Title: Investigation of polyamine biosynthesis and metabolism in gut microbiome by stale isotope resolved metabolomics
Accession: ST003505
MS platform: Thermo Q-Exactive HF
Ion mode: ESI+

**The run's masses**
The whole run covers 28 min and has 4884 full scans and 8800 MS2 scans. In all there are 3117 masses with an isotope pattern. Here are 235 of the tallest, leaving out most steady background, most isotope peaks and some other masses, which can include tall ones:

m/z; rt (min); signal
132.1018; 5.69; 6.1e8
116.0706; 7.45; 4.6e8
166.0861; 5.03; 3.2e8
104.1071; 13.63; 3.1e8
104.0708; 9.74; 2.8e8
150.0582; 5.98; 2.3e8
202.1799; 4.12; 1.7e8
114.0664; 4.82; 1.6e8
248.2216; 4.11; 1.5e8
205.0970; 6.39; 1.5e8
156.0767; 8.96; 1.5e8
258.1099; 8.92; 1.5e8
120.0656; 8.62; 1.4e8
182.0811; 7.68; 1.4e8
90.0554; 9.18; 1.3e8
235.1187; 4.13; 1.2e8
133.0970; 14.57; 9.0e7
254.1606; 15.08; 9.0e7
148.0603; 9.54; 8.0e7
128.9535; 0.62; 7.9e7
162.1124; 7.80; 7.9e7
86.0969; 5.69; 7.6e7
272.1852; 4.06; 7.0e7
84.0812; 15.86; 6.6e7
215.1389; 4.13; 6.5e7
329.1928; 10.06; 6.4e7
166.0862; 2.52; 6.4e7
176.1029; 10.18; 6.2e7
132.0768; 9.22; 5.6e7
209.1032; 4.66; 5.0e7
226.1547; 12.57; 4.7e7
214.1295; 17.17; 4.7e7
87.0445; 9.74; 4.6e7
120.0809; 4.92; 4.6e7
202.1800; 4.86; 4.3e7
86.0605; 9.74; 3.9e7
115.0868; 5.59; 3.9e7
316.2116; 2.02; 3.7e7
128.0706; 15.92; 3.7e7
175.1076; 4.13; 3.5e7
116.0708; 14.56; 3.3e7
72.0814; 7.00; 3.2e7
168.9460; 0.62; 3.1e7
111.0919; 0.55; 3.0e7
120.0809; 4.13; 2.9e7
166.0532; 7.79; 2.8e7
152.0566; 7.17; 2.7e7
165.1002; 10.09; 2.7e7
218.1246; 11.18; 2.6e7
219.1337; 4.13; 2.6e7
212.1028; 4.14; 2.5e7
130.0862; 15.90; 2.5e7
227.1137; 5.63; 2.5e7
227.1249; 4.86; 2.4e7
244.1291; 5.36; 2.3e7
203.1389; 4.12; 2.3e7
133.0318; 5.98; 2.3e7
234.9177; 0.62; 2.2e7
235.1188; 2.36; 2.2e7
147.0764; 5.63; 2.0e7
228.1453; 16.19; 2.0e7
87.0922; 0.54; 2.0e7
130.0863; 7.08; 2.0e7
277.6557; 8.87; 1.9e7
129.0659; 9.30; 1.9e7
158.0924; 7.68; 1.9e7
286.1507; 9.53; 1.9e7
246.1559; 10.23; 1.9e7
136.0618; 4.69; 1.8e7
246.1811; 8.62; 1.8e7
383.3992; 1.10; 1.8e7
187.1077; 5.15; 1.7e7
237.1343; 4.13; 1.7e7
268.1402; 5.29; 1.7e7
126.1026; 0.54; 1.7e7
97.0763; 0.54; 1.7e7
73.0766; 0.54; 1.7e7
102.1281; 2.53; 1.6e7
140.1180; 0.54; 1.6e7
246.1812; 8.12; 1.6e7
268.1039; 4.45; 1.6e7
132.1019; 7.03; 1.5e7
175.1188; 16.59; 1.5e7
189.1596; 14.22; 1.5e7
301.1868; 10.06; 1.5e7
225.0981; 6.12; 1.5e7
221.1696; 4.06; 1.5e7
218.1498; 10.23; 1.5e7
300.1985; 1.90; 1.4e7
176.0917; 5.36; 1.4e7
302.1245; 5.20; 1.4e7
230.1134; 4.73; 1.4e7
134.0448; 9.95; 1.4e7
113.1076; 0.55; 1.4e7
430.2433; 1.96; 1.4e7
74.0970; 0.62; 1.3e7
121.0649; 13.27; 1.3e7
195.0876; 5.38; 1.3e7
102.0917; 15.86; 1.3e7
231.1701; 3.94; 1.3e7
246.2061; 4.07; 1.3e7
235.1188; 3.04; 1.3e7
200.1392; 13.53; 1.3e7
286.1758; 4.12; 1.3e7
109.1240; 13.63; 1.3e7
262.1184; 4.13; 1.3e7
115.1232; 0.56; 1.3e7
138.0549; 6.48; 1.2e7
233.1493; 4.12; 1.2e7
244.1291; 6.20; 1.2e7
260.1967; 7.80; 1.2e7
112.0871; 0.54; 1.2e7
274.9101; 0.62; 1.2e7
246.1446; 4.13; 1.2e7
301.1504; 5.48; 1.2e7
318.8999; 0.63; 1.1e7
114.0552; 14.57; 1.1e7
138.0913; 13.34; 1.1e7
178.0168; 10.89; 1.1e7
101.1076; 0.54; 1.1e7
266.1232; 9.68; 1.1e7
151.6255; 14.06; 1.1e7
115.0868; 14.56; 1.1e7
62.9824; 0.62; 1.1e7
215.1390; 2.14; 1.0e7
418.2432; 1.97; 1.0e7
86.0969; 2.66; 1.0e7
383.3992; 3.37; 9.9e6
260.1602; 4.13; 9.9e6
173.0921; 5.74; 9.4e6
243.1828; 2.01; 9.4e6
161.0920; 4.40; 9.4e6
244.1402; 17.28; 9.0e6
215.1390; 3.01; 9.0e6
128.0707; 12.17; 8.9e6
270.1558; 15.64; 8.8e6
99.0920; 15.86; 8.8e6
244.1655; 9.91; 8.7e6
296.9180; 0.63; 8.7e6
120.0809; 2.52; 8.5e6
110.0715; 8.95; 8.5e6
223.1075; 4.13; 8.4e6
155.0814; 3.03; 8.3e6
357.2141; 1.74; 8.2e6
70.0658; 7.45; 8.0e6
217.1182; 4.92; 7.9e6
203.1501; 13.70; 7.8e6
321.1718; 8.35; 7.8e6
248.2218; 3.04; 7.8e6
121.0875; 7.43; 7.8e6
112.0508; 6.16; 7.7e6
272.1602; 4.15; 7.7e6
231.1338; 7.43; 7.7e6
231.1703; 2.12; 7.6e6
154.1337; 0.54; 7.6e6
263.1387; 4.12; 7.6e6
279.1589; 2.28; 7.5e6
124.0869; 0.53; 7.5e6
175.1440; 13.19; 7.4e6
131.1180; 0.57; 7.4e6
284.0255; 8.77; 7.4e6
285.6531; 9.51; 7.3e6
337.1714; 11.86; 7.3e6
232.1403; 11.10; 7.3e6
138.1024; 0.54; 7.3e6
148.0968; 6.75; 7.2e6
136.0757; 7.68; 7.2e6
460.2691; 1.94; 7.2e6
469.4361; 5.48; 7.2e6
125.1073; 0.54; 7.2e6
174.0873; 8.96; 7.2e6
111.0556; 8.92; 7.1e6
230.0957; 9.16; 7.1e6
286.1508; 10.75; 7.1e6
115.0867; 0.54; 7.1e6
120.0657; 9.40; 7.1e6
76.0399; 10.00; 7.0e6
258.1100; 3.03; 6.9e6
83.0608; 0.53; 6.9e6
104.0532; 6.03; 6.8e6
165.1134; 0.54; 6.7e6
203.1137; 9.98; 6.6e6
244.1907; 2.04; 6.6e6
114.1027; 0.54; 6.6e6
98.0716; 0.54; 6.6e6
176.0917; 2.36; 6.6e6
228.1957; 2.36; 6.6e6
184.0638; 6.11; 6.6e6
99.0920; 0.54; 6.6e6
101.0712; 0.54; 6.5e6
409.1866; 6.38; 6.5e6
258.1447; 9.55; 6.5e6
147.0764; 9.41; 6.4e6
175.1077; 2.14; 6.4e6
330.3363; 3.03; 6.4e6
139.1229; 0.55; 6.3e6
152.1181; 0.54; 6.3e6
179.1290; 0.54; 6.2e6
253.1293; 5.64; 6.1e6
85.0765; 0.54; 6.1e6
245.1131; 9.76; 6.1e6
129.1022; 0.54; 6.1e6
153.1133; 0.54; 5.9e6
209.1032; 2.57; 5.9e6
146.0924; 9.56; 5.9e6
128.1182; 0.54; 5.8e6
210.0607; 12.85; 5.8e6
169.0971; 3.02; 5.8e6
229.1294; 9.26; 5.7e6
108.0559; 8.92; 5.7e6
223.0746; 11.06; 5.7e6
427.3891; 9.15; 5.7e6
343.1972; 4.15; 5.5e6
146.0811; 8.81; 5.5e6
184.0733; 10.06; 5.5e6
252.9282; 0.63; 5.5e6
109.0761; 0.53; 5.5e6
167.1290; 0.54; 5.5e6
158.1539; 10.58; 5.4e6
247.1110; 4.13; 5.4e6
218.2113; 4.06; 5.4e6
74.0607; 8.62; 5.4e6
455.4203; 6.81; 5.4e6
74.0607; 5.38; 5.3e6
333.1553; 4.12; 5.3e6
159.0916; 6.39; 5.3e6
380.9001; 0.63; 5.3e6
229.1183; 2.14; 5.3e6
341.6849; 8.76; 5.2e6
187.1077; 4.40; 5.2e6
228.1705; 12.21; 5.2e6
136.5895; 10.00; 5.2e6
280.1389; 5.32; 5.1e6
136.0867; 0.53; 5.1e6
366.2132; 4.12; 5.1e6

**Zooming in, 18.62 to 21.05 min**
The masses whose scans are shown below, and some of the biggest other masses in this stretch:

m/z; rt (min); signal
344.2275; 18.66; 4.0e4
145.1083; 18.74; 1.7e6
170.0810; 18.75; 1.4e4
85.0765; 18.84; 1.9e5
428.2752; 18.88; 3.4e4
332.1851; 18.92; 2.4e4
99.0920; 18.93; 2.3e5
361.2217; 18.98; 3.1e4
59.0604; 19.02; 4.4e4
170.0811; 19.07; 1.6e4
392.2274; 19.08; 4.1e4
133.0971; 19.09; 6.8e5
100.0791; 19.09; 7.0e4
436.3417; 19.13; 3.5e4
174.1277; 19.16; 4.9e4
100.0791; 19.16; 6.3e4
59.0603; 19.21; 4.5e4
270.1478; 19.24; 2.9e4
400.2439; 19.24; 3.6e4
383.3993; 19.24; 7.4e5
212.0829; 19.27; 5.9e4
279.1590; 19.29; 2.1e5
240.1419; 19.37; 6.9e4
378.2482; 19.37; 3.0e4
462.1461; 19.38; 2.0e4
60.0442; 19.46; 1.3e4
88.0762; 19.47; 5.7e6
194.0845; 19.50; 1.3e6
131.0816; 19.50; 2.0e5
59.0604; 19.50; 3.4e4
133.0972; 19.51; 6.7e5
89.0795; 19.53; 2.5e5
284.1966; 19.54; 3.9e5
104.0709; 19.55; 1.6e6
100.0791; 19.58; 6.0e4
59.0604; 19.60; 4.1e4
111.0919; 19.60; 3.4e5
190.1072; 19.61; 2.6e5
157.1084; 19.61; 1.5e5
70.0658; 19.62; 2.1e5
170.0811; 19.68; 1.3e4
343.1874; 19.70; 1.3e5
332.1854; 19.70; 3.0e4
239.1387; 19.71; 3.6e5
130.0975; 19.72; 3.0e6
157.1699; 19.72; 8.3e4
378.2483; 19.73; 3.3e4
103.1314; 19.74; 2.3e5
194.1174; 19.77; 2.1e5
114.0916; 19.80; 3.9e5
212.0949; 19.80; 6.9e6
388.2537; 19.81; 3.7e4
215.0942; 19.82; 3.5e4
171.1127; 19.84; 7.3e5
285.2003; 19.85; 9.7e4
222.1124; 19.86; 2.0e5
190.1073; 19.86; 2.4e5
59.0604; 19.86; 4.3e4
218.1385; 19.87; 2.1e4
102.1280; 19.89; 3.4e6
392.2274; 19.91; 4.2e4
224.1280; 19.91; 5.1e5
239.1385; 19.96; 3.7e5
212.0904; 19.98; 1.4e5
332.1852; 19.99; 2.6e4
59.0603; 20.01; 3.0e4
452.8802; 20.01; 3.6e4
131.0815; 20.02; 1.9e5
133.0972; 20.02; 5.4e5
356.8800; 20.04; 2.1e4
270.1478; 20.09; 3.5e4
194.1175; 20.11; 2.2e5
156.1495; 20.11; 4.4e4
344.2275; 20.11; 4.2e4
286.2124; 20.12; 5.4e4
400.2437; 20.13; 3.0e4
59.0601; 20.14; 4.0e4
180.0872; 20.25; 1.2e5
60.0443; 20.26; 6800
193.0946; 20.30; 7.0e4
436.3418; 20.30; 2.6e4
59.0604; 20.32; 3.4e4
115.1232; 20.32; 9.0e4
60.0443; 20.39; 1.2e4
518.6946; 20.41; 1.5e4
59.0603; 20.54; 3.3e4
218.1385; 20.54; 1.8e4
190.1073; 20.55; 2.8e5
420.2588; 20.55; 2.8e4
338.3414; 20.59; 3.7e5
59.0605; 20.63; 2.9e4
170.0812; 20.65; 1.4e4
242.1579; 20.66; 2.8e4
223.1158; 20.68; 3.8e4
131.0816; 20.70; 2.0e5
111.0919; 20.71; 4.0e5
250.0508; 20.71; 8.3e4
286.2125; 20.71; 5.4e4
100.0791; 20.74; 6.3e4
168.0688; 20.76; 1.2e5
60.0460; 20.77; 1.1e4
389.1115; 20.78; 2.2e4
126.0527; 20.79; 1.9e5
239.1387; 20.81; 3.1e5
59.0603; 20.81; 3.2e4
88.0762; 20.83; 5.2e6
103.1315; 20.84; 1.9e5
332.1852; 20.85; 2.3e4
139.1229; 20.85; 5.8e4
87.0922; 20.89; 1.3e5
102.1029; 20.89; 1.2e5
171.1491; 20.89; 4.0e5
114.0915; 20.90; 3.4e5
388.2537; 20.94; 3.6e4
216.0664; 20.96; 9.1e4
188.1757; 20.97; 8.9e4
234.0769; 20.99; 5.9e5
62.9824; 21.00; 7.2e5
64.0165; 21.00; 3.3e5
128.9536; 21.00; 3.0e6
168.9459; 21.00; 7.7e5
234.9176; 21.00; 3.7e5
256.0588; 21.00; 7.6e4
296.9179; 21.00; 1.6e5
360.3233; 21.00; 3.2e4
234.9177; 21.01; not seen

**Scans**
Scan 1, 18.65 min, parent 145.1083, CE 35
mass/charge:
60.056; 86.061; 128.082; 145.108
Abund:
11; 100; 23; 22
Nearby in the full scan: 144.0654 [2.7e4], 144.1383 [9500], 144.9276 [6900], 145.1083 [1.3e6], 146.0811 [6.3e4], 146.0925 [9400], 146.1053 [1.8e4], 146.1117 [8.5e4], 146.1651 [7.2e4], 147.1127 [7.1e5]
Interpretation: Ion C5H13N4O+, likely [M+H]+ of C5H12N4O; structure open.
Ranked candidates for C5H12N4O [M+H]+:
  46% 4-guanidinobutanamide, NC(=O)CCCN=C(N)N
  54% something else
Peaks:
  145.108 C5H13N4O+ (precursor)
  128.082 C5H10N3O+
  86.061 C4H8NO+

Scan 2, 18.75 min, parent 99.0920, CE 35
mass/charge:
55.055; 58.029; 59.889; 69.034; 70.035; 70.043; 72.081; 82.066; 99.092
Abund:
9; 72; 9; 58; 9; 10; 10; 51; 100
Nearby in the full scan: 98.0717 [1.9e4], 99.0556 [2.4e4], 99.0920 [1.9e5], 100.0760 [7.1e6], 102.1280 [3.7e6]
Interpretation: Precursor loses NH3 to 82.066, HCN to 72.081. By mass alone: 82.066 C5H8N+, 72.081 C4H10N+. Formula: undetermined. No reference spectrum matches.

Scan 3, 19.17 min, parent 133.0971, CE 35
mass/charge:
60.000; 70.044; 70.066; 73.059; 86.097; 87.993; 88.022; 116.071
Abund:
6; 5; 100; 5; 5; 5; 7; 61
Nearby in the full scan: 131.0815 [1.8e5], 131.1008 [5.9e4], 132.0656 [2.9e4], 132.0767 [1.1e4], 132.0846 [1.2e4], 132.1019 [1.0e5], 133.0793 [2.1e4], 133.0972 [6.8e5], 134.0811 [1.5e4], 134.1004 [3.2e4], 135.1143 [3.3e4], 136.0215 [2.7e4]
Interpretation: Ion C5H13N2O2+, likely [M+H]+ of C5H12N2O2; structure open. Likely class: Carboxylic acids and derivatives.
Ranked candidates for C5H12N2O2 [M+H]+:
  21% Ornithine, NCCCC(N)C(=O)O
  79% something else
Peaks:
  116.071 C5H10NO2+
  70.066 C4H8N+

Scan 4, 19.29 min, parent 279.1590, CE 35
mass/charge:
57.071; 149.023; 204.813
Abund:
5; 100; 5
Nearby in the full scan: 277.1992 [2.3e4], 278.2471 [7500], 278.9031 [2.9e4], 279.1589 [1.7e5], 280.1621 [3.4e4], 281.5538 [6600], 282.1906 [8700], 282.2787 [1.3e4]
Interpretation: [M+H]+ of C16H22O4; a weak lead is Dibutyl phthalate, CCCCOC(=O)c1ccccc1C(=O)OCCCC or something close to it. Likely class: Benzene and substituted derivatives. This scan alone may not settle the call.
Ranked candidates for C16H22O4 [M+H]+:
  39% Dibutyl phthalate, CCCCOC(=O)c1ccccc1C(=O)OCCCC
  16% Butyl isobutyl phthalate, CCCCOC(=O)c1ccccc1C(=O)OCC(C)C
  5% Diisobutyl phthalate, CC(C)COC(=O)c1ccccc1C(=O)OCC(C)C
  4% Octyl hydrogen phthalate, CCCCCCCCOC(=O)c1ccccc1C(=O)O
  36% something else
Peaks:
  149.023 C8H5O3+
  57.071 C4H9+

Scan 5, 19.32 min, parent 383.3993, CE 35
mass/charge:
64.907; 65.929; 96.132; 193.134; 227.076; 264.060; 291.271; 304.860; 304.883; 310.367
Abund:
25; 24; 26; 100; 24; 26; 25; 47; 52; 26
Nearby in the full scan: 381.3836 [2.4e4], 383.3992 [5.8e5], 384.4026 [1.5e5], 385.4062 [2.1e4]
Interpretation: Best ion formula, uncertain: C24H51N2O+. This scan alone may not settle the call. Much of the strong signal is not assigned to this ion.

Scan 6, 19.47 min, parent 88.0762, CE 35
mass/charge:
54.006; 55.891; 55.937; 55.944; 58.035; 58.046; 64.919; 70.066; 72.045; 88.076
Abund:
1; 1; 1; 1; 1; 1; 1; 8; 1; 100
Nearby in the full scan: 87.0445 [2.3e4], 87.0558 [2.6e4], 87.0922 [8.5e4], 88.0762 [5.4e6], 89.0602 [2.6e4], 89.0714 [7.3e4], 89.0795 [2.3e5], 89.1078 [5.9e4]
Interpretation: Precursor loses H2O to 70.066. By mass alone: 70.066 C4H8N+. Formula: undetermined. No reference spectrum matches.

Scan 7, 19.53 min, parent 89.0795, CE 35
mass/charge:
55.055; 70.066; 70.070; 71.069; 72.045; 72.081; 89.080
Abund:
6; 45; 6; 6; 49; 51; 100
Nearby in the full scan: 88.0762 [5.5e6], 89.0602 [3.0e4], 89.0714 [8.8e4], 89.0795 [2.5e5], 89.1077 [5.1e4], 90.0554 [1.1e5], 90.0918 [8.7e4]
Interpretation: Formula: undetermined. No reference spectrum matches.

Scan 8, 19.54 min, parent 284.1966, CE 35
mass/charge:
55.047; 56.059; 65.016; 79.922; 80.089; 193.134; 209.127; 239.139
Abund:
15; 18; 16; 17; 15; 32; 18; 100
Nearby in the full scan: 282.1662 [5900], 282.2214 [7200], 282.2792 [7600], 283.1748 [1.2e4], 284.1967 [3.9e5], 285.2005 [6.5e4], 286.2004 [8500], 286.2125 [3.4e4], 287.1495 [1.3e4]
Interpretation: Best ion formula, uncertain: C14H26N3O3+. This scan alone may not settle the call.
Peaks:
  239.139 C12H19N2O3+
  193.134 C11H17N2O+

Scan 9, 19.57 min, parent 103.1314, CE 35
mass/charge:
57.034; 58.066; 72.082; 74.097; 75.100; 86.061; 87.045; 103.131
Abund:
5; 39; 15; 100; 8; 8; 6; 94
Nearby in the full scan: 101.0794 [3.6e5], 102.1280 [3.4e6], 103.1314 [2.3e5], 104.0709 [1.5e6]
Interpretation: [M+H]+ of C6H15N; best candidate, uncertain: Triethylamine, CCN(CC)CC. What was isolated is the M+1 isotope of that ion.

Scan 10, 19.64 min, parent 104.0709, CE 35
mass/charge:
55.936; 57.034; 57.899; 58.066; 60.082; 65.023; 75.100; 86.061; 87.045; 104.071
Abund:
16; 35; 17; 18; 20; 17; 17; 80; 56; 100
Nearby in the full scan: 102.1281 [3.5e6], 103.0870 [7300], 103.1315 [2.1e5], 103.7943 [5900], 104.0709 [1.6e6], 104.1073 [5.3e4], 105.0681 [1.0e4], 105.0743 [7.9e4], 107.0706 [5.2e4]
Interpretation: [M+H]+ of C4H9NO2; best candidate, uncertain: 3-aminoisobutanoic acid, CC(CN)C(=O)O. Likely class: Carboxylic acids and derivatives. This scan alone may not settle the call.
Ranked candidates for C4H9NO2 [M+H]+:
  63% 3-aminoisobutanoic acid, CC(CN)C(=O)O
  37% something else
Peaks:
  104.071 C4H10NO2+ (precursor)
  87.045 C4H7O2+
  86.061 C4H8NO+
  60.082 C3H10N+
  58.066 C3H8N+
  57.034 C3H5O+

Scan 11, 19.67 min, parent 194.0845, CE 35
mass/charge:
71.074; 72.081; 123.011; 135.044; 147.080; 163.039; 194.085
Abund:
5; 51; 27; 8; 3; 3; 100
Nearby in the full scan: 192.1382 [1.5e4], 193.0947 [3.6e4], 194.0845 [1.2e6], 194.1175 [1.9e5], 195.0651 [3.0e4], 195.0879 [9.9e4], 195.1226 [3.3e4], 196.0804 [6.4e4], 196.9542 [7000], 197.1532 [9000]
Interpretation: [M+H-H2O]+ of C7H17NO4S; a weak lead is 3-[2-hydroxypropyl(methyl)amino]propane-1-sulfonic acid, CC(O)CN(C)CCCS(=O)(=O)O or something close to it.
Ranked candidates for C7H17NO4S [M+H-H2O]+:
  27% 3-[2-hydroxypropyl(methyl)amino]propane-1-sulfonic acid, CC(O)CN(C)CCCS(=O)(=O)O
  3% C[N+](C)(CCO)CCCS(=O)(=O)[O-]
  70% something else
Peaks:
  194.085 C7H16NO3S+ (precursor)
  123.011 C3H7O3S+
  72.081 C4H10N+

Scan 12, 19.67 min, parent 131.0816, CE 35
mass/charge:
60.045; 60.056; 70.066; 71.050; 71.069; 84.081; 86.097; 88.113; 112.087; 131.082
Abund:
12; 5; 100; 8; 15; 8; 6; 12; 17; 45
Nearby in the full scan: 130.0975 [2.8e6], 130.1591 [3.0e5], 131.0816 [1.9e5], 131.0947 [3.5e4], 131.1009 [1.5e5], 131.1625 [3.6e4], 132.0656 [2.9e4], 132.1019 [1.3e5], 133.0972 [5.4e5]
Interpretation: Composition C5H11N2O2+; not identified further.
Ranked candidates for C5H10N2O2 [M+H]+:
  12% 4-(hydroxymethyl)-5-methylimidazolidin-2-one, CC1NC(=O)NC1CO
  88% something else
Peaks:
  131.082 C5H11N2O2+ (precursor)
  71.050 C4H7O+
  70.066 C4H8N+
  60.045 C2H6NO+

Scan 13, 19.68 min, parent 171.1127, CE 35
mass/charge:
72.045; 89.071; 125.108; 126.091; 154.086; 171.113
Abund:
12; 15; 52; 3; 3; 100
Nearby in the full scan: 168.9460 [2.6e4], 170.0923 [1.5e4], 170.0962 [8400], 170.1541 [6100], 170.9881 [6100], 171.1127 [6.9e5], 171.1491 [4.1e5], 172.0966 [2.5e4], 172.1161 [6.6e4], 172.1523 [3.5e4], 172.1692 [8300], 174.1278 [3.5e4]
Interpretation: Composition C8H15N2O2+; not identified further.
Peaks:
  171.113 C8H15N2O2+ (precursor)
  154.086 C8H12NO2+
  126.091 C7H12NO+
  125.108 C7H13N2+
  89.071 C3H9N2O+
  72.045 C3H6NO+

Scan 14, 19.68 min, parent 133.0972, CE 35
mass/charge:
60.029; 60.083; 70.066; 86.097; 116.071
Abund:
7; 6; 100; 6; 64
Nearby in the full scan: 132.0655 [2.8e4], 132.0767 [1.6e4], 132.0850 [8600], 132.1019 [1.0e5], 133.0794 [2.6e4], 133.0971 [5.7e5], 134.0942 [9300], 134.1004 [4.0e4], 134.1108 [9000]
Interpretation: Ion C5H13N2O2+, likely [M+H]+ of C5H12N2O2; structure open.
Peaks:
  116.071 C5H10NO2+
  70.066 C4H8N+

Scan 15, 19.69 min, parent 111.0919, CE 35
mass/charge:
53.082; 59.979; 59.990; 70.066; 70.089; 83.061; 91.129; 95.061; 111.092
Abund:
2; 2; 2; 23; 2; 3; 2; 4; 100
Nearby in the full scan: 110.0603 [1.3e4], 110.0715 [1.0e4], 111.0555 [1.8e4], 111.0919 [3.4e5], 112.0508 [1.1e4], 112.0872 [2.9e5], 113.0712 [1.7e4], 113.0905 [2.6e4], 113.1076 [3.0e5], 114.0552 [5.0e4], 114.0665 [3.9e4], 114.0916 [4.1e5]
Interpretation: Composition C6H11N2+; not identified further.
Peaks:
  111.092 C6H11N2+ (precursor)
  95.061 C5H7N2+
  83.061 C4H7N2+
  70.066 C4H8N+

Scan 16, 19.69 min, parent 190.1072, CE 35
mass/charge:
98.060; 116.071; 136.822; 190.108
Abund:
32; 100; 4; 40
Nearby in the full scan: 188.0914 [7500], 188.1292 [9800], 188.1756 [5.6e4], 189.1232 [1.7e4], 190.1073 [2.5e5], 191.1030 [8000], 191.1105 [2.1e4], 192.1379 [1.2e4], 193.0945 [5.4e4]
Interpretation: Composition C8H16NO4+; not identified further.
Peaks:
  190.108 C8H16NO4+ (precursor)
  116.071 C5H10NO2+
  98.060 C5H8NO+

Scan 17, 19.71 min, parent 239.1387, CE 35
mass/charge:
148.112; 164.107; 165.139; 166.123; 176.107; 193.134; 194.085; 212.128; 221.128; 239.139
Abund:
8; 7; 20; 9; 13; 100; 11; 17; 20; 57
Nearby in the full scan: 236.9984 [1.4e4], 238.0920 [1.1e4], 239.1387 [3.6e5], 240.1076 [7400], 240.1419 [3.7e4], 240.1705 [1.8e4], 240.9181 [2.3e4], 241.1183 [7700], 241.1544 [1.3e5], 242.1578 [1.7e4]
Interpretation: Composition C12H19N2O3+; not identified further. Likely class: Carboxylic acids and derivatives.
Peaks:
  239.139 C12H19N2O3+ (precursor)
  221.128 C12H17N2O2+
  212.128 C11H18NO3+
  193.134 C11H17N2O+
  176.107 C11H14NO+
  166.123 C10H16NO+
  165.139 C10H17N2+
  164.107 C10H14NO+
  148.112 C10H14N+

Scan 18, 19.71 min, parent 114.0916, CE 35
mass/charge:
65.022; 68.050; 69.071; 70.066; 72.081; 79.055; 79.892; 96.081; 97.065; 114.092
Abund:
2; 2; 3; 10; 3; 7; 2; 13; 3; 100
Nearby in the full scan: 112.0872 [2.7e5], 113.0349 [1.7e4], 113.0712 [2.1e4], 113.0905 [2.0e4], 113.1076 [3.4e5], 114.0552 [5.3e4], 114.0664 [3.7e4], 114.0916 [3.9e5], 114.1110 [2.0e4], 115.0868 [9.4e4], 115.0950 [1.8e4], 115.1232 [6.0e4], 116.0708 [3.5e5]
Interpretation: Composition C6H12NO+; not identified further.
Peaks:
  114.092 C6H12NO+ (precursor)
  97.065 C6H9O+
  96.081 C6H10N+
  79.055 C6H7+
  72.081 C4H10N+
  70.066 C4H8N+
  69.071 C5H9+
  68.050 C4H6N+

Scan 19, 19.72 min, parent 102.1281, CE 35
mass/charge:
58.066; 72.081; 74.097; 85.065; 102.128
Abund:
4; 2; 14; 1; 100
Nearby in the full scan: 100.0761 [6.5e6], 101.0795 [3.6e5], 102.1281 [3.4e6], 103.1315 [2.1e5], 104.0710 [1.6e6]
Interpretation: Ion C6H16N+, likely [M+H]+ of C6H15N; structure open. Likely class: Organonitrogen compounds.
Ranked candidates for C6H15N [M+H]+:
  45% Triethylamine, CCN(CC)CC
  55% something else
Peaks:
  102.128 C6H16N+ (precursor)
  74.097 C4H12N+
  72.081 C4H10N+
  58.066 C3H8N+

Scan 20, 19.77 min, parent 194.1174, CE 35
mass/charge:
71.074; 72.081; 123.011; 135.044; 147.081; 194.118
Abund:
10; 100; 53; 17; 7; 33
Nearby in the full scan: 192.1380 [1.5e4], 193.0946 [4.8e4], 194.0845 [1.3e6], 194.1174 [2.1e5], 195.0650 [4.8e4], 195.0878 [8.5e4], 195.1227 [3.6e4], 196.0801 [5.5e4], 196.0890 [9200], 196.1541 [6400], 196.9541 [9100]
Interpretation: Composition C11H16NO2+; not identified further.
Peaks:
  194.118 C11H16NO2+ (precursor)
  147.081 C10H11O+
  135.044 C8H7O2+
  72.081 C4H10N+

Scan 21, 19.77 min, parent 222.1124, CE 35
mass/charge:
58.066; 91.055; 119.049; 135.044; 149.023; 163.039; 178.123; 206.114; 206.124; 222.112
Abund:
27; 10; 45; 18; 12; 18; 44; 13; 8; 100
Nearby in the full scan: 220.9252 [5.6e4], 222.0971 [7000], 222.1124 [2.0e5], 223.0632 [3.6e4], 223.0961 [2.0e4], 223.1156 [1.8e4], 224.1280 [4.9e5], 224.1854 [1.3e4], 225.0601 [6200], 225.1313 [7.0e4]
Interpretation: Composition C12H16NO3+; not identified further.
Ranked candidates for C12H16NO3 [M]+:
  9% C[N+](C)(C)CC(=O)c1ccc(C(=O)O)cc1 (in silico)
  7% C[N+](C)(C)C(C(=O)O)C(=O)c1ccccc1 (in silico)
  84% something else
Peaks:
  222.112 C12H16NO3+ (precursor)
  178.123 C11H16NO+
  163.039 C9H7O3+
  149.023 C8H5O3+
  135.044 C8H7O2+
  119.049 C8H7O+
  91.055 C7H7+
  58.066 C3H8N+

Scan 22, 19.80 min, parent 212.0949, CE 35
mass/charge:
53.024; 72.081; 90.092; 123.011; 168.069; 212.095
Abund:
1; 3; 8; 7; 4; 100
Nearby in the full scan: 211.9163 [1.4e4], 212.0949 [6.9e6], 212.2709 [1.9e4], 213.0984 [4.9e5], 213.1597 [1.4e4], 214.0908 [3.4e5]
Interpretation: Composition C7H18NO4S+; not identified further.
Peaks:
  212.095 C7H18NO4S+ (precursor)
  168.069 C5H14NO3S+
  123.011 C3H7O3S+
  90.092 C4H12NO+
  72.081 C4H10N+

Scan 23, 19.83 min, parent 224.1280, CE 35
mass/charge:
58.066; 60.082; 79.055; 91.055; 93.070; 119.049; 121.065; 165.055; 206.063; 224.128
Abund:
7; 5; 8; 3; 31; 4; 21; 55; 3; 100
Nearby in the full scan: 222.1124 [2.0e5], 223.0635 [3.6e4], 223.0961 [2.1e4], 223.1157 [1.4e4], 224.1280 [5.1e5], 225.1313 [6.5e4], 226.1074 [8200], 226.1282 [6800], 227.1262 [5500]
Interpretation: Composition C12H18NO3+; not identified further.
Peaks:
  224.128 C12H18NO3+ (precursor)
  165.055 C9H9O3+
  121.065 C8H9O+
  119.049 C8H7O+
  93.070 C7H9+
  91.055 C7H7+
  79.055 C6H7+
  60.082 C3H10N+
  58.066 C3H8N+

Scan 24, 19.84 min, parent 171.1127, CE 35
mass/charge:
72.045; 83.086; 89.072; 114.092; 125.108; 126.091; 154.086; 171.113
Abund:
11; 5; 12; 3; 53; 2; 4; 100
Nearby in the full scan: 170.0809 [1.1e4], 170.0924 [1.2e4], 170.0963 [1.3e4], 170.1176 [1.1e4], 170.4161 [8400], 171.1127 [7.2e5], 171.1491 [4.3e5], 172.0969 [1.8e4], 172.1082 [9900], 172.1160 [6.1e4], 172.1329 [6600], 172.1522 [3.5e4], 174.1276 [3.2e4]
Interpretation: Composition C8H15N2O2+; not identified further.
Peaks:
  171.113 C8H15N2O2+ (precursor)
  154.086 C8H12NO2+
  126.091 C7H12NO+
  125.108 C7H13N2+
  114.092 C6H12NO+
  89.072 C3H9N2O+
  83.086 C6H11+
  72.045 C3H6NO+

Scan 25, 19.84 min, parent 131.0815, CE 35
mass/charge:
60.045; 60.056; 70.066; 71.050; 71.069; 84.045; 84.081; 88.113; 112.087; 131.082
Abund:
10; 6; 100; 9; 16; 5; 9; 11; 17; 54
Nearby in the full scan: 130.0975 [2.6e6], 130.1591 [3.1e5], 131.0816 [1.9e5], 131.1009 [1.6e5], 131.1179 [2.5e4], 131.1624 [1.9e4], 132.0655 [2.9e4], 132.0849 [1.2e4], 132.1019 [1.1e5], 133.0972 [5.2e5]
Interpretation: Composition C5H11N2O2+; not identified further.
Ranked candidates for C5H10N2O2 [M+H]+:
  12% 4-(hydroxymethyl)-5-methylimidazolidin-2-one, CC1NC(=O)NC1CO
  88% something else
Peaks:
  131.082 C5H11N2O2+ (precursor)
  84.045 C4H6NO+
  71.050 C4H7O+
  70.066 C4H8N+
  60.045 C2H6NO+

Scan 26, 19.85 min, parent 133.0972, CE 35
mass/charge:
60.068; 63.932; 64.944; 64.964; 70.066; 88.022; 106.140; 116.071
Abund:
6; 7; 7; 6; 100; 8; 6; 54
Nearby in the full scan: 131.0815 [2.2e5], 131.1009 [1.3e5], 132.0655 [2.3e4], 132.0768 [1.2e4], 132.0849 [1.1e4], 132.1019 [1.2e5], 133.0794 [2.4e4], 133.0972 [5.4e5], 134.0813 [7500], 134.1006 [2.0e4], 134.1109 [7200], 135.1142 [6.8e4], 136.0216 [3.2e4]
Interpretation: Ion C5H13N2O2+, likely [M+H]+ of C5H12N2O2; structure open.
Ranked candidates for C5H12N2O2 [M+H]+:
  21% Ornithine, NCCCC(N)C(=O)O
  79% something else
Peaks:
  116.071 C5H10NO2+
  70.066 C4H8N+

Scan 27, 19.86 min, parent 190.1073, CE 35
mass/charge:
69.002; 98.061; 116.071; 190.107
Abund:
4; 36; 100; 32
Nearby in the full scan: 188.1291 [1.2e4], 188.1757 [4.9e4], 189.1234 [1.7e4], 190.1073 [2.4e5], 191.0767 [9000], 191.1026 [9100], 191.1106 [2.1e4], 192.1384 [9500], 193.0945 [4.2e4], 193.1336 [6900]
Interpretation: Composition C8H16NO4+; not identified further.
Peaks:
  190.107 C8H16NO4+ (precursor)
  116.071 C5H10NO2+
  98.061 C5H8NO+

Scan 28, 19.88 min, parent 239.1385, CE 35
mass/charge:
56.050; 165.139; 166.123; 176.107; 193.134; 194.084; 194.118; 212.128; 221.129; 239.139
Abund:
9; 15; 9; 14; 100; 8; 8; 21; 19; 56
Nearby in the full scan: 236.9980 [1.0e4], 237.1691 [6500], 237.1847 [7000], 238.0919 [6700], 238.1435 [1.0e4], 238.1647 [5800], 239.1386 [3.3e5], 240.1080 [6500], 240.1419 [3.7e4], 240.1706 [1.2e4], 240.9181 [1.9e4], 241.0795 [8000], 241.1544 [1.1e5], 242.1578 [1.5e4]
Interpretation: Composition C12H19N2O3+; not identified further. Likely class: Carboxylic acids and derivatives.
Peaks:
  239.139 C12H19N2O3+ (precursor)
  221.129 C12H17N2O2+
  212.128 C11H18NO3+
  194.118 C11H16NO2+
  193.134 C11H17N2O+
  176.107 C11H14NO+
  166.123 C10H16NO+
  165.139 C10H17N2+
  56.050 C3H6N+

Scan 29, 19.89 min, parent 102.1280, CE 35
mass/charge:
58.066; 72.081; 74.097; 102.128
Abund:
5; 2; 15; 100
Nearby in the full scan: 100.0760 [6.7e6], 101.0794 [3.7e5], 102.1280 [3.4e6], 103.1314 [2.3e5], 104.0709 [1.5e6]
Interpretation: Ion C6H16N+, likely [M+H]+ of C6H15N; structure open. Likely class: Organonitrogen compounds.
Ranked candidates for C6H15N [M+H]+:
  45% Triethylamine, CCN(CC)CC
  55% something else
Peaks:
  102.128 C6H16N+ (precursor)
  74.097 C4H12N+
  72.081 C4H10N+
  58.066 C3H8N+

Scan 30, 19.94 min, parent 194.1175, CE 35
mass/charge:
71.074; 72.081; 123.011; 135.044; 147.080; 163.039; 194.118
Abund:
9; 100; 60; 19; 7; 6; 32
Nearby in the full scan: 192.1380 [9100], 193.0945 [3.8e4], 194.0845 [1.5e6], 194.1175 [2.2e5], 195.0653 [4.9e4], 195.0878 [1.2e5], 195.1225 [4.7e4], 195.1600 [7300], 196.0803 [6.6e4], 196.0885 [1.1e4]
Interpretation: Composition C11H16NO2+; not identified further.
Peaks:
  194.118 C11H16NO2+ (precursor)
  147.080 C10H11O+
  135.044 C8H7O2+
  72.081 C4H10N+

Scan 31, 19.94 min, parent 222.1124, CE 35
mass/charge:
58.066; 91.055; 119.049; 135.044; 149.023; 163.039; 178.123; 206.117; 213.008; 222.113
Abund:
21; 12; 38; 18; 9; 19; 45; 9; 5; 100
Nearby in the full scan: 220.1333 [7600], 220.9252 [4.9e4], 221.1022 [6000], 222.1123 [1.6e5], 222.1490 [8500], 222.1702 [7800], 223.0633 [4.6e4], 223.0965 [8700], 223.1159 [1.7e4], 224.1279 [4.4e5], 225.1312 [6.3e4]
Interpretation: Composition C12H16NO3+; not identified further.
Ranked candidates for C12H16NO3 [M]+:
  9% C[N+](C)(C)CC(=O)c1ccc(C(=O)O)cc1 (in silico)
  7% C[N+](C)(C)C(C(=O)O)C(=O)c1ccccc1 (in silico)
  84% something else
Peaks:
  222.113 C12H16NO3+ (precursor)
  178.123 C11H16NO+
  163.039 C9H7O3+
  149.023 C8H5O3+
  135.044 C8H7O2+
  119.049 C8H7O+
  91.055 C7H7+
  58.066 C3H8N+

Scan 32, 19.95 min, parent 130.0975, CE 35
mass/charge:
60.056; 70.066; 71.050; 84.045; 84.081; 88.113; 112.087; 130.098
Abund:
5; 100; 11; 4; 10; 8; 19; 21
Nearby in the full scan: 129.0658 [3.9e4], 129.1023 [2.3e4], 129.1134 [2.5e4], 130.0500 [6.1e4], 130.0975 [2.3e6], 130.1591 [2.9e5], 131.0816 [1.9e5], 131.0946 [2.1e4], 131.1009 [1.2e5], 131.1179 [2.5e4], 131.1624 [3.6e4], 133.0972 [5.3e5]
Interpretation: Ion C5H12N3O+, likely [M+H]+ of C5H11N3O; structure open.
Ranked candidates for C5H11N3O [M+H]+:
  21% 4-guanidinobutanal, N=C(N)NCCCC=O
  15% 2-hydroxypyrrolidine-1-carboximidamide, N=C(N)N1CCCC1O
  64% something else
Peaks:
  130.098 C5H12N3O+ (precursor)
  112.087 C5H10N3+
  84.045 C4H6NO+
  71.050 C4H7O+
  70.066 C4H8N+

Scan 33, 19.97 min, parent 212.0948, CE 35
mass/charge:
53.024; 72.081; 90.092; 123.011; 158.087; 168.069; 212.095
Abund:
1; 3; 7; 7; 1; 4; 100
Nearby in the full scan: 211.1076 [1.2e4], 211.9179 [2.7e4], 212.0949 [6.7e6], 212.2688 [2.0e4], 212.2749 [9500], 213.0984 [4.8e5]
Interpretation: Composition C7H18NO4S+; not identified further. Likely class: Organic sulfonic acids and derivatives.
Peaks:
  212.095 C7H18NO4S+ (precursor)
  168.069 C5H14NO3S+
  123.011 C3H7O3S+
  90.092 C4H12NO+
  72.081 C4H10N+

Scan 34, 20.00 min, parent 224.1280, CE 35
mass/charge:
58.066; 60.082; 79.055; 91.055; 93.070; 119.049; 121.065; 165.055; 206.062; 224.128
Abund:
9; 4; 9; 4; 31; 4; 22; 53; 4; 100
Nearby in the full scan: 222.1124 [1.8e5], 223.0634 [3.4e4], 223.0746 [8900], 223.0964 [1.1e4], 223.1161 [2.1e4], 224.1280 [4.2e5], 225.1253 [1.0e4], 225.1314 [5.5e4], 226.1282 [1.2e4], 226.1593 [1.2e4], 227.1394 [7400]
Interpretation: Composition C12H18NO3+; not identified further.
Ranked candidates for C12H18NO3 [M]+:
  10% tyrosine betaine, C[N+](C)(C)C(Cc1ccc(O)cc1)C(=O)O
  5% C[N+](C)(C)CC(OC(=O)O)c1ccccc1 (in silico)
  85% something else
Peaks:
  224.128 C12H18NO3+ (precursor)
  165.055 C9H9O3+
  121.065 C8H9O+
  119.049 C8H7O+
  93.070 C7H9+
  91.055 C7H7+
  79.055 C6H7+
  60.082 C3H10N+
  58.066 C3H8N+

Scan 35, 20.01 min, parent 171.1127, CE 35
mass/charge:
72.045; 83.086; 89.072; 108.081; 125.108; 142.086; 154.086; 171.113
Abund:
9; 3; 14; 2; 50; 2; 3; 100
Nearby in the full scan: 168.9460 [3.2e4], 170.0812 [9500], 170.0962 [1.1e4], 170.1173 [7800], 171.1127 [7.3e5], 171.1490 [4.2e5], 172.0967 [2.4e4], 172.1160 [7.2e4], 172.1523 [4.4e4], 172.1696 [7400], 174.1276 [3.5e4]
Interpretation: Composition C8H15N2O2+; not identified further.
Peaks:
  171.113 C8H15N2O2+ (precursor)
  154.086 C8H12NO2+
  142.086 C7H12NO2+
  125.108 C7H13N2+
  108.081 C7H10N+
  89.072 C3H9N2O+
  83.086 C6H11+
  72.045 C3H6NO+

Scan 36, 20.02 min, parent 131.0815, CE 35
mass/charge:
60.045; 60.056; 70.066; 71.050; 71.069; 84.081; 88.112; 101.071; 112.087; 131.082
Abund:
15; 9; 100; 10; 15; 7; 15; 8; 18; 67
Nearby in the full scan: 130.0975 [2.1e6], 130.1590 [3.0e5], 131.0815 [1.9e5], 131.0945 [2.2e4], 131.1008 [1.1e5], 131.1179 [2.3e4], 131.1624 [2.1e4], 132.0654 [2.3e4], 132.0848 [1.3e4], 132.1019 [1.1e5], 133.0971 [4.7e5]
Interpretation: Composition C5H11N2O2+; not identified further.
Ranked candidates for C5H10N2O2 [M+H]+:
  11% 4-(hydroxymethyl)-5-methylimidazolidin-2-one, CC1NC(=O)NC1CO
  89% something else
Peaks:
  131.082 C5H11N2O2+ (precursor)
  101.071 C4H9N2O+
  71.050 C4H7O+
  70.066 C4H8N+
  60.045 C2H6NO+

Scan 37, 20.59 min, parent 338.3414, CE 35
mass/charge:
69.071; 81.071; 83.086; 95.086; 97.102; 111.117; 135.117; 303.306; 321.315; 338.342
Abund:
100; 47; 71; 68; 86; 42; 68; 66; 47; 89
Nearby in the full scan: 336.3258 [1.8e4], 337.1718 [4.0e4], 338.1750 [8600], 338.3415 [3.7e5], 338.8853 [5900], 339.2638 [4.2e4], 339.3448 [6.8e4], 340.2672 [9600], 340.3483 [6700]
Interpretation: Ion C22H44NO+, likely [M+H]+ of C22H43NO; structure open. Likely class: Fatty Acyls.
Peaks:
  338.342 C22H44NO+ (precursor)
  321.315 C22H41O+
  303.306 C22H39+
  135.117 C10H15+
  111.117 C8H15+
  97.102 C7H13+
  95.086 C7H11+
  83.086 C6H11+
  81.071 C6H9+
  69.071 C5H9+

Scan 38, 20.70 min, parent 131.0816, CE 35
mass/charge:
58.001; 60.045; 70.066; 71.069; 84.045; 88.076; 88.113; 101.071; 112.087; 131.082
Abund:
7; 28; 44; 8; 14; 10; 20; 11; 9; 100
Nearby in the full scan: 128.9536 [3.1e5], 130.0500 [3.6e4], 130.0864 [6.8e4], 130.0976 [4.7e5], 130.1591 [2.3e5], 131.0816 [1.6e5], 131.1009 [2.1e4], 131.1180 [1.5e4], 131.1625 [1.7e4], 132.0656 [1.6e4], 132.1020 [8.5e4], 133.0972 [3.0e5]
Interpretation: Composition C5H11N2O2+; not identified further.
Ranked candidates for C5H10N2O2 [M+H]+:
  11% 4-(hydroxymethyl)-5-methylimidazolidin-2-one, CC1NC(=O)NC1CO
  89% something else
Peaks:
  131.082 C5H11N2O2+ (precursor)
  101.071 C4H9N2O+
  88.076 C4H10NO+
  84.045 C4H6NO+
  70.066 C4H8N+
  60.045 C2H6NO+

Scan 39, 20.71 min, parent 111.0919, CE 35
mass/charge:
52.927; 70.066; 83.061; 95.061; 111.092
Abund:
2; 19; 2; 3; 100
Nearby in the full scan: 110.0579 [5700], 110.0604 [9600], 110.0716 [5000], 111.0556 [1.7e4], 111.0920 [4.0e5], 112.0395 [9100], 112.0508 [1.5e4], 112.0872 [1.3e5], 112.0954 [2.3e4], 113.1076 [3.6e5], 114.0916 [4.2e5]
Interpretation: Composition C6H11N2+; not identified further.
Peaks:
  111.092 C6H11N2+ (precursor)
  95.061 C5H7N2+
  83.061 C4H7N2+
  70.066 C4H8N+

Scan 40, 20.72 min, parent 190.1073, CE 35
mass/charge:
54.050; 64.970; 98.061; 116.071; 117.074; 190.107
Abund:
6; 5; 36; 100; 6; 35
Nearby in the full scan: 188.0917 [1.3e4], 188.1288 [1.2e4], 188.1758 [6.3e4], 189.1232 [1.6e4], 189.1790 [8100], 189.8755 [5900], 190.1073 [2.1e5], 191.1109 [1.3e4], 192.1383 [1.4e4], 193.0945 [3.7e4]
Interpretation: Composition C8H16NO4+; not identified further.
Peaks:
  190.107 C8H16NO4+ (precursor)
  116.071 C5H10NO2+
  98.061 C5H8NO+

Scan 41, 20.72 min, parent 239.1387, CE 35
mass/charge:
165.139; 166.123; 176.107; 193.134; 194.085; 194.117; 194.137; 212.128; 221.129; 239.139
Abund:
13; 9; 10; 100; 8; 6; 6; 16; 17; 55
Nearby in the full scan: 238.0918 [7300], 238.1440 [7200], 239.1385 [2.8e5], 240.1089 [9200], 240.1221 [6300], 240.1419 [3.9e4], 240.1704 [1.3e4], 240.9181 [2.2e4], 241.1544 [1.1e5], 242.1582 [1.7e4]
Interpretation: Composition C12H19N2O3+; not identified further. Likely class: Carboxylic acids and derivatives.
Peaks:
  239.139 C12H19N2O3+ (precursor)
  221.129 C12H17N2O2+
  212.128 C11H18NO3+
  194.117 C11H16NO2+
  193.134 C11H17N2O+
  176.107 C11H14NO+
  166.123 C10H16NO+
  165.139 C10H17N2+

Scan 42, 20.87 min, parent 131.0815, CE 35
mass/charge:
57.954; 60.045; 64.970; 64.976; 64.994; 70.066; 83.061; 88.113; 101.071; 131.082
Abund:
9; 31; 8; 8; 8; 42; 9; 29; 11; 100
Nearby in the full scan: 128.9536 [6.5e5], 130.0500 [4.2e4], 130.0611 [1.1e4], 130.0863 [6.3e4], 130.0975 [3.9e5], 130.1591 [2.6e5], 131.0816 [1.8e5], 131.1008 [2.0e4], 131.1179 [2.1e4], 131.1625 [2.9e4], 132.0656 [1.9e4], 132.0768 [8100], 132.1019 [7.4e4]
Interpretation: Best ion formula, uncertain: C5H11N2O2+.
Ranked candidates for C5H10N2O2 [M+H]+:
  36% 3-hydroxy-2,5-dimethylimidazolidin-4-one, CC1NC(C)N(O)C1=O
  4% CC1=CN(C)OCN1O
  60% something else
Peaks:
  131.082 C5H11N2O2+ (precursor)
  101.071 C4H9N2O+
  83.061 C4H7N2+
  70.066 C4H8N+
  60.045 C2H6NO+

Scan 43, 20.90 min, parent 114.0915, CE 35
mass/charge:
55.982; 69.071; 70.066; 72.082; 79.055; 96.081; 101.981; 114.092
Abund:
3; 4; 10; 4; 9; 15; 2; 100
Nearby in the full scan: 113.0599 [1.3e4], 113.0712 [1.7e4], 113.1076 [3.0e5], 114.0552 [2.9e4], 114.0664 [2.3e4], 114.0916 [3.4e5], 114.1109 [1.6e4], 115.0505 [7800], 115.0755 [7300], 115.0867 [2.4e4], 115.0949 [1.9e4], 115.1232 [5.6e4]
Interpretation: Ion C6H12NO+, likely [M+H]+ of C6H11NO; structure open.
Ranked candidates for C6H13NO2 [M+H-H2O]+:
  8% Aminocaproic acid, NCCCCCC(=O)O
  3% Leucine, CC(C)CC(N)C(=O)O
  89% something else
Peaks:
  114.092 C6H12NO+ (precursor)
  96.081 C6H10N+
  79.055 C6H7+
  72.082 C4H10N+
  70.066 C4H8N+
  69.071 C5H9+

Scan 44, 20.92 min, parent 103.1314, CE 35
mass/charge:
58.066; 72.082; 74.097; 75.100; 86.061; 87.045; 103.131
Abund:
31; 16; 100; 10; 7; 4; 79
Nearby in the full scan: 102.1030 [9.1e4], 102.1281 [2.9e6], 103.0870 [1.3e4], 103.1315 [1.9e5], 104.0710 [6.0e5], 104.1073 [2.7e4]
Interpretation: [M+H]+ of C6H15N; best candidate, uncertain: Triethylamine, CCN(CC)CC. Likely class: Organonitrogen compounds. What was isolated is the M+1 isotope of that ion.

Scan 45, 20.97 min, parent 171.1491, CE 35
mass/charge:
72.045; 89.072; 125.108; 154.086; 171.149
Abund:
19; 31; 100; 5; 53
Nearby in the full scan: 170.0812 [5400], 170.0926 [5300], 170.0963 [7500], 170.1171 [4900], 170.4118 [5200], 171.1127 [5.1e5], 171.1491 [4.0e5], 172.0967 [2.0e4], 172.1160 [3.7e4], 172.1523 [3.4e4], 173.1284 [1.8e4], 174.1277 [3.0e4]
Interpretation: Ion C9H19N2O+, likely [M+H]+ of C9H18N2O; structure open. The spectrum may be mixed.
Peaks:
  171.149 C9H19N2O+ (precursor)
  125.108 C7H13N2+
  89.072 C3H9N2O+
  72.045 C3H6NO+

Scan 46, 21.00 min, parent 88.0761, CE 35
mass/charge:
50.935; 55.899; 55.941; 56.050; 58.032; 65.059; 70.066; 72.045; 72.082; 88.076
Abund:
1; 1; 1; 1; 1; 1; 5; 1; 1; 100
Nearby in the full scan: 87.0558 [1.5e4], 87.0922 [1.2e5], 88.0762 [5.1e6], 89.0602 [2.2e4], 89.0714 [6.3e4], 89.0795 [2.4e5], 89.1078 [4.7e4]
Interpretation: Ion C4H10NO+, likely [M+H]+ of C4H9NO; structure open.
Peaks:
  88.076 C4H10NO+ (precursor)
  72.045 C3H6NO+
  70.066 C4H8N+
  56.050 C3H6N+

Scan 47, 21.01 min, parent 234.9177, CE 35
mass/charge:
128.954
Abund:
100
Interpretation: Reads as inorganic or metal-containing ion.

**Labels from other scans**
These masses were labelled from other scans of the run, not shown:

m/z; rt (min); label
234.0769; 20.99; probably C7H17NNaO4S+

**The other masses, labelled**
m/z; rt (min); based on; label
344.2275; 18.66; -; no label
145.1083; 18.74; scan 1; probably C5H12N4O [M+H]+
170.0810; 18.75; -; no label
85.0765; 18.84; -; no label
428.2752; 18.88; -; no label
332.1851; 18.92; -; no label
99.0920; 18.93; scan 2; no label
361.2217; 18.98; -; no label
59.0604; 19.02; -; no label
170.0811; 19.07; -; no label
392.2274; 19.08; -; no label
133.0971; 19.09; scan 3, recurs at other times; probably C5H12N2O2 [M+H]+ (perhaps background, or a peak's tail)
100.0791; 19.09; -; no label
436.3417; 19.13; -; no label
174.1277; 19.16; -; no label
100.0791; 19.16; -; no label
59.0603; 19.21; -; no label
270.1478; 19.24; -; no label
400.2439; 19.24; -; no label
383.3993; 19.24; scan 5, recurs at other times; tentatively C24H51N2O+ (the spectrum may be mixed) (perhaps background, or a peak's tail)
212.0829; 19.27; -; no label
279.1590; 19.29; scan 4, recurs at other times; tentatively Dibutyl phthalate or an isomer, C16H22O4 [M+H]+, usually a lab contaminant (perhaps background, or a peak's tail)
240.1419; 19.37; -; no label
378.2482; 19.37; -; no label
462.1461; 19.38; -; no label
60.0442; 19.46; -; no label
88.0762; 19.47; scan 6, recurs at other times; no label (perhaps background, or a peak's tail)
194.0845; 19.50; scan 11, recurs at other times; tentatively 3-[2-hydroxypropyl(methyl)amino]propane-1-sulfonic acid or an isomer, C7H17NO4S [M+H-H2O]+, usually a lab contaminant (perhaps background, or a peak's tail)
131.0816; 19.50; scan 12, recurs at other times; C5H11N2O2+ (perhaps background, or a peak's tail)
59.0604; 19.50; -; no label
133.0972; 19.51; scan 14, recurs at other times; probably C5H12N2O2 [M+H]+ (perhaps background, or a peak's tail)
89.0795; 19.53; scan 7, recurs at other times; no label (perhaps background, or a peak's tail)
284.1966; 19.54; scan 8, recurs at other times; tentatively C14H26N3O3+ (perhaps background, or a peak's tail)
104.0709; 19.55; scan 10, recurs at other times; tentatively 3-aminoisobutanoic acid, C4H9NO2 [M+H]+ (perhaps background, or a peak's tail)
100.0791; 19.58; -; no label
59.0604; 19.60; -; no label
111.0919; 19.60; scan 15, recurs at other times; C6H11N2+ (perhaps background, or a peak's tail)
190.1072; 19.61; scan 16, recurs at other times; C8H16NO4+ (perhaps background, or a peak's tail)
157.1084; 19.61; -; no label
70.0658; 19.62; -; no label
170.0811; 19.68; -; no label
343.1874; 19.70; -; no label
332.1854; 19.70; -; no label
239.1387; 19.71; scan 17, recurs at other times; C12H19N2O3+ (perhaps background, or a peak's tail)
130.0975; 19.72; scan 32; probably C5H11N3O [M+H]+
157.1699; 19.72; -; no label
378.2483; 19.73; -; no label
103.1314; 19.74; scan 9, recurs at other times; perhaps an isotope peak of C6H16N+ (perhaps background, or a peak's tail)
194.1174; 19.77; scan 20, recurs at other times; C11H16NO2+ (perhaps background, or a peak's tail)
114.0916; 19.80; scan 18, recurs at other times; C6H12NO+ (perhaps background, or a peak's tail)
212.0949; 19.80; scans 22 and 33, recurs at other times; C7H18NO4S+ (perhaps background, or a peak's tail)
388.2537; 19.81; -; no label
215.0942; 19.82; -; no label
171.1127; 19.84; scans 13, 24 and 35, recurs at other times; C8H15N2O2+ (perhaps background, or a peak's tail)
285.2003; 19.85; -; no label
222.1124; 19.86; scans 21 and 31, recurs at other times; C12H16NO3+ (perhaps background, or a peak's tail)
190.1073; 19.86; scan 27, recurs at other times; C8H16NO4+ (perhaps background, or a peak's tail)
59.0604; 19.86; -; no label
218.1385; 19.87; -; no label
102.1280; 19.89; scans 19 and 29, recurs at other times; probably C6H15N [M+H]+ (perhaps background, or a peak's tail)
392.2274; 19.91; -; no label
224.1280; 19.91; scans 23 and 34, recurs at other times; C12H18NO3+ (perhaps background, or a peak's tail)
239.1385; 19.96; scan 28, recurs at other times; C12H19N2O3+ (perhaps background, or a peak's tail)
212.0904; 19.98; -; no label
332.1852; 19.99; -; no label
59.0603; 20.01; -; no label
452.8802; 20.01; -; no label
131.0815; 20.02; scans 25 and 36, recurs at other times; C5H11N2O2+ (perhaps background, or a peak's tail)
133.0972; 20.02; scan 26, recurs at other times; probably C5H12N2O2 [M+H]+ (perhaps background, or a peak's tail)
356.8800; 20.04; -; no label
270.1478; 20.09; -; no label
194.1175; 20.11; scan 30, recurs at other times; C11H16NO2+ (perhaps background, or a peak's tail)
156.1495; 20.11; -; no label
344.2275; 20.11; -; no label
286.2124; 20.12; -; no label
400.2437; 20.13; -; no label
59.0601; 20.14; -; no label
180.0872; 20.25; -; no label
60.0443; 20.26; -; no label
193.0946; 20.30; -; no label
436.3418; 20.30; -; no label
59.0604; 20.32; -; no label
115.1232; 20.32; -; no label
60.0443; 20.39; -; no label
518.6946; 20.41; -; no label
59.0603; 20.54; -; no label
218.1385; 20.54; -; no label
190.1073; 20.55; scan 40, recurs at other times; C8H16NO4+ (perhaps background, or a peak's tail)
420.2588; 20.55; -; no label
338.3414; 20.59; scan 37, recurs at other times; probably C22H43NO [M+H]+ (perhaps background, or a peak's tail)
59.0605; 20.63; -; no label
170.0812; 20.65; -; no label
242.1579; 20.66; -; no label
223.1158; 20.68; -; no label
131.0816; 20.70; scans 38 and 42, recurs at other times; C5H11N2O2+ (perhaps background, or a peak's tail)
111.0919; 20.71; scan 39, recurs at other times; C6H11N2+ (perhaps background, or a peak's tail)
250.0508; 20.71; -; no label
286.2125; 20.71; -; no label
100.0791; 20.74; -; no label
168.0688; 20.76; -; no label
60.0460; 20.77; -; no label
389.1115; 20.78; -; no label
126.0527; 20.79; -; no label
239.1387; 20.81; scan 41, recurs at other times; C12H19N2O3+ (perhaps background, or a peak's tail)
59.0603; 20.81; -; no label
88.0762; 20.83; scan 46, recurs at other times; probably C4H9NO [M+H]+ (perhaps background, or a peak's tail)
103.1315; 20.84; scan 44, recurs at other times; perhaps an isotope peak of C6H16N+ (perhaps background, or a peak's tail)
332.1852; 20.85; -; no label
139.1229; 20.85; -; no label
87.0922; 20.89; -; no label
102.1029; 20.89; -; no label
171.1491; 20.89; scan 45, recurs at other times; probably C9H18N2O [M+H]+ (the spectrum may be mixed) (perhaps background, or a peak's tail)
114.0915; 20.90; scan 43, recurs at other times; probably C6H11NO [M+H]+ (perhaps background, or a peak's tail)
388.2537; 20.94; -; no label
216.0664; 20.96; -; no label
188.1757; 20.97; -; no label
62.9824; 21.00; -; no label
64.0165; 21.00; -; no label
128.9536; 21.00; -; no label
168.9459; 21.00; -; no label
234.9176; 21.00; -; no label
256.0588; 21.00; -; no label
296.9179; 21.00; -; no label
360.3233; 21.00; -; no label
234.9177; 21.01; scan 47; probably an inorganic or metal-containing ion (not in the survey scan, so doubtful)